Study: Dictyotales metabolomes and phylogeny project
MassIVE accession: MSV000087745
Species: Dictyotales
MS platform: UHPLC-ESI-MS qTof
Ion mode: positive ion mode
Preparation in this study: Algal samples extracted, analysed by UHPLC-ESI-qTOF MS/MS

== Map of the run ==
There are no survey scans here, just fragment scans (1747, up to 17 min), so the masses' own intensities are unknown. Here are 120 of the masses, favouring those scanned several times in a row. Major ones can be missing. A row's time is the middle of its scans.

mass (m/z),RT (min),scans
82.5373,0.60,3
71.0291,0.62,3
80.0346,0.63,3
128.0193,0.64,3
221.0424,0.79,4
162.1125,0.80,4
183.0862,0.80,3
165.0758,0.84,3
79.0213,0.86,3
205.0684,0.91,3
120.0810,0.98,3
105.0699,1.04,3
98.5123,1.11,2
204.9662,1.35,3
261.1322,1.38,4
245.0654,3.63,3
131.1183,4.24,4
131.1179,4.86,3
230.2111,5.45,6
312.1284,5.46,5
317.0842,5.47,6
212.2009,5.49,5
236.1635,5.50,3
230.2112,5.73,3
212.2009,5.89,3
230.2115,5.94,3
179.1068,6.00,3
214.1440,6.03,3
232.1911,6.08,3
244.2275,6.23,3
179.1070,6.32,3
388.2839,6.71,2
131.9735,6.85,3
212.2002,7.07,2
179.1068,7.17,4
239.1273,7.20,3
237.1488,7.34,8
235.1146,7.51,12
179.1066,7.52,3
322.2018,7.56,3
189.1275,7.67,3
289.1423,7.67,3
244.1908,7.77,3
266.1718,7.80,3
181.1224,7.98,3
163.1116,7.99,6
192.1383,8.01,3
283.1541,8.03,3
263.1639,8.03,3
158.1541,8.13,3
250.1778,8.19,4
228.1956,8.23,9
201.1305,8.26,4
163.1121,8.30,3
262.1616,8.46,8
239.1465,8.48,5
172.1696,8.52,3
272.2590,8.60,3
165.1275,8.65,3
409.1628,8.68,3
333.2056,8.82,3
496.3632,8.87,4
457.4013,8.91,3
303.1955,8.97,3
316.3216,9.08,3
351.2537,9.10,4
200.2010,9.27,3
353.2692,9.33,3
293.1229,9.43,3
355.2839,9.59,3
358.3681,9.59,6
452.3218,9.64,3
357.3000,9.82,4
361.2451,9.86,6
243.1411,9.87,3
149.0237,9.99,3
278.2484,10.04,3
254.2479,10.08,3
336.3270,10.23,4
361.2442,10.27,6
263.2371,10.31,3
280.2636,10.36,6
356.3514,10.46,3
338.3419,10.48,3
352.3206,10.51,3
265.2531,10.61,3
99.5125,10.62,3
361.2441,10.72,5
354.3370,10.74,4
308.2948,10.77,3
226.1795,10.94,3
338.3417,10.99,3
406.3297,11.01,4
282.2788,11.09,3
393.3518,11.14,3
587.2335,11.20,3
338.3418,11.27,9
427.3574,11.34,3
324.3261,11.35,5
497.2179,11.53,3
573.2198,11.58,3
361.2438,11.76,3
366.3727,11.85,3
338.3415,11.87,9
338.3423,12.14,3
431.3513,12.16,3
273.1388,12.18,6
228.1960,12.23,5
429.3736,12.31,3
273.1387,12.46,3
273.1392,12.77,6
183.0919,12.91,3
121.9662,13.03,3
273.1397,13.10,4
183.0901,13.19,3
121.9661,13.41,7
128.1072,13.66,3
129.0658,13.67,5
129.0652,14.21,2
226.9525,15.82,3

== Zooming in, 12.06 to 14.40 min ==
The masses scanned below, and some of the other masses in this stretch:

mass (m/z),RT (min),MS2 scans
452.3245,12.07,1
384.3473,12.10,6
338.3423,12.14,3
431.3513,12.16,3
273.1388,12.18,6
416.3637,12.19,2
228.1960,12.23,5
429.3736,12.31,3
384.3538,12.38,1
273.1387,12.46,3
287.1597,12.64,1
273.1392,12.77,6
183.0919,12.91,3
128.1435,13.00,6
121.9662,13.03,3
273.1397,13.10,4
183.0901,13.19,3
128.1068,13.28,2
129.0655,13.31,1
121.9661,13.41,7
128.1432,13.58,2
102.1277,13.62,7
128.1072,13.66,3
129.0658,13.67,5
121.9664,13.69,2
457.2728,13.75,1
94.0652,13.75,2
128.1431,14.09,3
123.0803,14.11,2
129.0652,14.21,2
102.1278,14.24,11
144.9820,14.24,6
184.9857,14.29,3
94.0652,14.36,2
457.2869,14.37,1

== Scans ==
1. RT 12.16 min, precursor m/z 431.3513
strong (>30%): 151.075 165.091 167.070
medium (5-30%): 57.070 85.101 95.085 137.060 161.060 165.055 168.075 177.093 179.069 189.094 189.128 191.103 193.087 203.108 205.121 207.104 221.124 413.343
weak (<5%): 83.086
Ion formula C28H47O3+; adduct and structure open. Estimated probability 0.93.
Annotated peaks:
  57.070: C4H9+
  83.086: C6H11+
  85.101: C6H13+
  95.085: C7H11+
  137.060: C8H9O2+
  151.075: C9H11O2+
  161.060: C10H9O2+
  165.055: C9H9O3+
  165.091: C10H13O2+
  167.070: C9H11O3+
  189.128: C13H17O+
  203.108: C13H15O2+
  205.121: C13H17O2+
  413.343: C28H45O2+ (loss of H2O)

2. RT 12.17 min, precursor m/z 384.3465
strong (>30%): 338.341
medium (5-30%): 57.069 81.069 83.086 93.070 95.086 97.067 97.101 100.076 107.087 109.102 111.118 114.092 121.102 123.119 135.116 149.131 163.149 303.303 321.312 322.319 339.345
Ion C23H46NO3+, likely [M+H]+ of C23H45NO3; structure open. Estimated probability 0.98.
Annotated peaks:
  57.069: C4H9+
  81.069: C6H9+
  83.086: C6H11+
  93.070: C7H9+
  95.086: C7H11+
  97.101: C7H13+
  100.076: C5H10NO+
  107.087: C8H11+
  109.102: C8H13+
  111.118: C8H15+
  114.092: C6H12NO+
  121.102: C9H13+
  135.116: C10H15+
  163.149: C12H19+
  338.341: C22H44NO+ (loss of CH2O2)

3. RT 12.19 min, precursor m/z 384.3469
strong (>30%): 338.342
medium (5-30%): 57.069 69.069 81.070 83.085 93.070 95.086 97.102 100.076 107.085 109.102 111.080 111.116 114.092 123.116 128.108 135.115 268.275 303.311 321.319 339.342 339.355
Ion C23H46NO3+, likely [M+H]+ of C23H45NO3; structure open. Estimated probability 0.97.
Annotated peaks:
  57.069: C4H9+
  69.069: C5H9+
  81.070: C6H9+
  83.085: C6H11+
  93.070: C7H9+
  95.086: C7H11+
  97.102: C7H13+
  100.076: C5H10NO+
  107.085: C8H11+
  109.102: C8H13+
  111.080: C7H11O+
  111.116: C8H15+
  114.092: C6H12NO+
  338.342: C22H44NO+ (loss of CH2O2)

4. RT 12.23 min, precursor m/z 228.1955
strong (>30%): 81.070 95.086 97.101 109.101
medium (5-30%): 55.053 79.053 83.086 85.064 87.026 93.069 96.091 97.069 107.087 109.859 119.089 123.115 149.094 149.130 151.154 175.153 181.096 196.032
Ion formula C13H26NO2+; adduct and structure open. Estimated probability 1.00.
Annotated peaks:
  55.053: C4H7+
  81.070: C6H9+
  83.086: C6H11+
  85.064: C5H9O+
  95.086: C7H11+
  97.101: C7H13+
  109.101: C8H13+

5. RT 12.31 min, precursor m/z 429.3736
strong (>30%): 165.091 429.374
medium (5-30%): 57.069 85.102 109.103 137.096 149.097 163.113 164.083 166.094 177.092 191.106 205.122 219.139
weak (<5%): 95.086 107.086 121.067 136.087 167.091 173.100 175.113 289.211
Ion formula C29H49O2+; adduct and structure open. Estimated probability 0.98.
Ranked candidates for C29H48O2 [M+H]+:
  Cc1c(C)c2c(c(C)c1O)CCC(C)(C=CCC(C)CCCC(C)CCCC(C)C)O2 0.26
  something else 0.74
Annotated peaks:
  57.069: C4H9+
  85.102: C6H13+
  95.086: C7H11+
  137.096: C9H13O+
  149.097: C10H13O+
  163.113: C11H15O+
  165.091: C10H13O2+
  175.113: C12H15O+
  177.092: C11H13O2+
  205.122: C13H17O2+
  219.139: C14H19O2+
  429.374: C29H49O2+ (precursor)

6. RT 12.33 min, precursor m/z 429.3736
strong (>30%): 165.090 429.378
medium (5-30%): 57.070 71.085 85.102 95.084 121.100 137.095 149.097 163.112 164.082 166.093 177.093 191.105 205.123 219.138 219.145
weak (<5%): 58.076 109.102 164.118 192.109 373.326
Ion formula C29H49O2+; adduct and structure open. Estimated probability 0.98. Likely class: Prenol lipids.
Ranked candidates for C29H48O2 [M+H]+:
  Cc1c(C)c2c(c(C)c1O)CCC(C)(C=CCC(C)CCCC(C)CCCC(C)C)O2 0.26
  something else 0.74
Annotated peaks:
  57.070: C4H9+
  71.085: C5H11+
  85.102: C6H13+
  121.100: C9H13+
  149.097: C10H13O+
  163.112: C11H15O+
  165.090: C10H13O2+
  205.123: C13H17O2+
  219.138: C14H19O2+

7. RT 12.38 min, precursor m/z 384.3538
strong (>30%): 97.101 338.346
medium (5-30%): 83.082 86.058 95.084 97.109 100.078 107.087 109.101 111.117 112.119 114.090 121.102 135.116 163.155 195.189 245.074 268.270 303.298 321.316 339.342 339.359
By mass alone: 163.155 C6H19N4O+, 111.117 C8H15+, 109.101 C8H13+, 97.101 C7H13+. Formula: undetermined. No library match.

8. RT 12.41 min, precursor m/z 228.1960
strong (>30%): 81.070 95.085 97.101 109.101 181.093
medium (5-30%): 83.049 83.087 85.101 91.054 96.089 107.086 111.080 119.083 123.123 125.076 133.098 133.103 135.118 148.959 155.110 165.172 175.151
Ion formula C13H26NO2+; adduct and structure open. Estimated probability 0.98.
Annotated peaks:
  81.070: C6H9+
  83.049: C5H7O+
  85.101: C6H13+
  91.054: C7H7+
  95.085: C7H11+
  97.101: C7H13+
  107.086: C8H11+
  109.101: C8H13+
  135.118: C10H15+

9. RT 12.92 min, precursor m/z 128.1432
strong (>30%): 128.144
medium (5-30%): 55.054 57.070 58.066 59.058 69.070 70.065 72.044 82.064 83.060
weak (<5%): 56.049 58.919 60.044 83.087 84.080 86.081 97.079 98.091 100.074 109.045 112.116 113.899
Ion C8H18N+, likely [M+H]+ of C8H17N; structure open. Estimated probability 0.92.
Annotated peaks:
  55.054: C4H7+ (loss of C4H11N)
  56.049: C3H6N+ (loss of C5H12)
  57.070: C4H9+ (loss of C4H9N)
  58.066: C3H8N+ (loss of C5H10)
  69.070: C5H9+ (loss of C3H9N)
  70.065: C4H8N+ (loss of C4H10)
  83.087: C6H11+ (loss of C2H7N)
  128.144: C8H18N+ (precursor)

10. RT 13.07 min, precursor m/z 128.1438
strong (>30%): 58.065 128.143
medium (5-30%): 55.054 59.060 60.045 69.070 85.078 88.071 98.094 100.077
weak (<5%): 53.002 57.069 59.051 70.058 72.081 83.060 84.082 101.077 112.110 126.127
Ion C8H18N+, likely [M+H]+ of C8H17N; structure open. Estimated probability 0.94.
Annotated peaks:
  55.054: C4H7+ (loss of C4H11N)
  57.069: C4H9+ (loss of C4H9N)
  58.065: C3H8N+ (loss of C5H10)
  69.070: C5H9+ (loss of C3H9N)
  72.081: C4H10N+ (loss of C4H8)
  84.082: C5H10N+ (loss of C3H8)
  128.143: C8H18N+ (precursor)

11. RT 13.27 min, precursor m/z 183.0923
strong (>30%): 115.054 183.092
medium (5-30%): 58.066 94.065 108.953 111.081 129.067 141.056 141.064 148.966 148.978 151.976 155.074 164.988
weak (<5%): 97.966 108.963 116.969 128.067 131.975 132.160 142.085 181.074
Tentatively Harman, Cc1nccc2c1[nH]c1ccccc12 (C12H10N2, [M+H]+).

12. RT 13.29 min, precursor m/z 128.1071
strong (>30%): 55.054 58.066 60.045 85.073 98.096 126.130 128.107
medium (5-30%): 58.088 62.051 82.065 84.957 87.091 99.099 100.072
Ion formula C7H14NO+; adduct and structure open. Estimated probability 0.92.
Annotated peaks:
  55.054: C4H7+ (loss of C3H7NO)
  58.066: C3H8N+ (loss of C4H6O)
  60.045: C2H6NO+ (loss of C5H8)
  82.065: C5H8N+ (loss of C2H6O)
  98.096: C6H12N+ (loss of CH2O)
  128.107: C7H14NO+ (precursor)

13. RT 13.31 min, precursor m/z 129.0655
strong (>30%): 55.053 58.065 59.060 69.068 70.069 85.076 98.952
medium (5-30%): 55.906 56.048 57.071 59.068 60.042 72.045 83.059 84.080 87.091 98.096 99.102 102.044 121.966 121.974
Ion formula C5H9N2O2+; adduct and structure open. This scan alone may not settle the call.

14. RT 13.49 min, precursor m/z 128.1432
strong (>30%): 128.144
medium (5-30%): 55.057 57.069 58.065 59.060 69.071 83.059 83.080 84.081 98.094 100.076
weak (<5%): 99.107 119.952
Ion formula C8H18N+; adduct and structure open. This scan alone may not settle the call.

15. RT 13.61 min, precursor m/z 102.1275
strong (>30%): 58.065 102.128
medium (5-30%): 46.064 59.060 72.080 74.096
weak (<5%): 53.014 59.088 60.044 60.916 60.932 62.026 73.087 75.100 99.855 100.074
Tentatively Triethylamine, CCN(CC)CC (C6H15N, [M+H]+). This scan alone may not settle the call. Estimated probability 0.56.
Ranked candidates for C6H15N [M+H]+:
  Triethylamine, CCN(CC)CC 0.56
  hexylamine, CCCCCCN 0.03
  something else 0.41
Annotated peaks:
  58.065: C3H8N+ (loss of C3H8)
  72.080: C4H10N+ (loss of C2H6)
  74.096: C4H12N+ (loss of C2H4)
  102.128: C6H16N+ (precursor)

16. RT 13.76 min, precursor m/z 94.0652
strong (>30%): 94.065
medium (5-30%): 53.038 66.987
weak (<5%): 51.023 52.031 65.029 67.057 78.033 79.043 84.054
Ion formula C6H8N+; adduct and structure open. Estimated probability 1.00.
Annotated peaks:
  51.023: C4H3+ (loss of C2H5N)
  53.038: C4H5+ (loss of C2H3N)
  78.033: C5H4N+ (loss of CH4)
  94.065: C6H8N+ (precursor)

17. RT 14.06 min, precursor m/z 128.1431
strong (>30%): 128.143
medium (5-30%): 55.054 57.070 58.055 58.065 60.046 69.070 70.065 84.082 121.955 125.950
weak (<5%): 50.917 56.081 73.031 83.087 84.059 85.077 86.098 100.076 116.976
Ion formula C8H18N+; adduct and structure open. This scan alone may not settle the call.

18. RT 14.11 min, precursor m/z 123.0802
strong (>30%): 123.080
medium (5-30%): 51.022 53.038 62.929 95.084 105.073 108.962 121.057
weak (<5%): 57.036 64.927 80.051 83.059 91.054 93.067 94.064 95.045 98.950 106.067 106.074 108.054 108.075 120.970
Ion formula C8H11O+; adduct and structure open.

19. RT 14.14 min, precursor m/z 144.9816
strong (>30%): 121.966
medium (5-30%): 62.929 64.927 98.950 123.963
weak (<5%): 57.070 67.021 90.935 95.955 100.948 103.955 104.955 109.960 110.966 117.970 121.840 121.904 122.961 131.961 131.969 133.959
Reads as inorganic or metal-containing ion. Estimated probability 0.80.

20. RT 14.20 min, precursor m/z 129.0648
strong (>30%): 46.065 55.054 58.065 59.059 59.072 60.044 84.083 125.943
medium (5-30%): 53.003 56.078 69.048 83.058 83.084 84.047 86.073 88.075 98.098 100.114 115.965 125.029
Ion formula C5H9N2O2+; adduct and structure open. This scan alone may not settle the call.

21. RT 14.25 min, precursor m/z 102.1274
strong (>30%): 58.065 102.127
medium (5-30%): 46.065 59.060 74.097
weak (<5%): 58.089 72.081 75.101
[M+H]+ of C6H15N, probably Triethylamine, CCN(CC)CC. Estimated probability 0.82.
Ranked candidates for C6H15N [M+H]+:
  Triethylamine, CCN(CC)CC 0.82
  something else 0.18
Annotated peaks:
  46.065: C2H8N+ (loss of C4H8)
  58.065: C3H8N+ (loss of C3H8)
  72.081: C4H10N+ (loss of C2H6)
  74.097: C4H12N+ (loss of C2H4)
  102.127: C6H16N+ (precursor)

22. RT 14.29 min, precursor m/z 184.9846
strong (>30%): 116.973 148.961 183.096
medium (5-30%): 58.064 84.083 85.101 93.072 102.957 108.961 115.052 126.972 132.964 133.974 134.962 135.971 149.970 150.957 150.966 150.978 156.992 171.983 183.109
Reads as inorganic or metal-containing ion. Estimated probability 0.65.

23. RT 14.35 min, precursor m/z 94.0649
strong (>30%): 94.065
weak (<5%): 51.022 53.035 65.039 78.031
Ion formula C6H8N+; adduct and structure open. Estimated probability 1.00.
Annotated peaks:
  51.022: C4H3+ (loss of C2H5N)
  65.039: C5H5+ (loss of CH3N)
  94.065: C6H8N+ (precursor)

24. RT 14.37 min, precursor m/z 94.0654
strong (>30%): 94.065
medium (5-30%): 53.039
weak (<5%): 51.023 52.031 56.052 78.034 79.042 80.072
Ion formula C6H8N+; adduct and structure open. Estimated probability 0.96.
Annotated peaks:
  51.023: C4H3+ (loss of C2H5N)
  53.039: C4H5+ (loss of C2H3N)
  78.034: C5H4N+ (loss of CH4)
  79.042: C5H5N+•
  94.065: C6H8N+ (precursor)

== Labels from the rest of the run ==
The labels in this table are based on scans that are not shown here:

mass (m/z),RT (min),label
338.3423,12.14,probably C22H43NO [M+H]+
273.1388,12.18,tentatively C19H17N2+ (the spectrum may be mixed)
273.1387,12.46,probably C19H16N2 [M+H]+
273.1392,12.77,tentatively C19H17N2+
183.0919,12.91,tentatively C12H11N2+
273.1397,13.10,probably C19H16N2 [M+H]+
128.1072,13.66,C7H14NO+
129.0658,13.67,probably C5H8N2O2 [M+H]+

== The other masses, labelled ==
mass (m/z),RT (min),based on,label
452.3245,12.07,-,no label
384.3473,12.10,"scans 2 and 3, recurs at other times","probably C23H45NO3 [M+H]+ (perhaps background, or a peak's tail)"
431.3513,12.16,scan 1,C28H47O3+
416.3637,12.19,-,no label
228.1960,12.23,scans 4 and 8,C13H26NO2+
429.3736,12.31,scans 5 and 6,C29H49O2+
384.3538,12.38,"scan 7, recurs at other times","no label (perhaps background, or a peak's tail)"
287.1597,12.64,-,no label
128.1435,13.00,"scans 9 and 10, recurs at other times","probably C8H17N [M+H]+ (perhaps background, or a peak's tail)"
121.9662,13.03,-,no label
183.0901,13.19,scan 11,"tentatively Harman, C12H10N2 [M+H]+"
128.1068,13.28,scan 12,C7H14NO+
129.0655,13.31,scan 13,probably C5H9N2O2+
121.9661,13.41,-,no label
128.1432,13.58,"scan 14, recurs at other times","probably C8H18N+ (perhaps background, or a peak's tail)"
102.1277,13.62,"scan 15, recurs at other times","tentatively Triethylamine, C6H15N [M+H]+, usually a lab contaminant (perhaps background, or a peak's tail)"
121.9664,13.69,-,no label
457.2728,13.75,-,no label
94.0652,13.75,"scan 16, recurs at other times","C6H8N+ (perhaps background, or a peak's tail)"
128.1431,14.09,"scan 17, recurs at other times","probably C8H18N+ (perhaps background, or a peak's tail)"
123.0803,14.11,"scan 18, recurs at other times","probably C8H11O+ (perhaps background, or a peak's tail)"
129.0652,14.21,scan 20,probably C5H9N2O2+
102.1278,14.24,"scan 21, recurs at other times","likely Triethylamine, C6H15N [M+H]+, usually a lab contaminant (perhaps background, or a peak's tail)"
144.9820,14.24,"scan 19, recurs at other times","probably an inorganic or metal-containing ion (perhaps background, or a peak's tail)"
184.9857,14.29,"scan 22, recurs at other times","probably an inorganic or metal-containing ion (perhaps background, or a peak's tail)"
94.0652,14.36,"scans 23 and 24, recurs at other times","C6H8N+ (perhaps background, or a peak's tail)"
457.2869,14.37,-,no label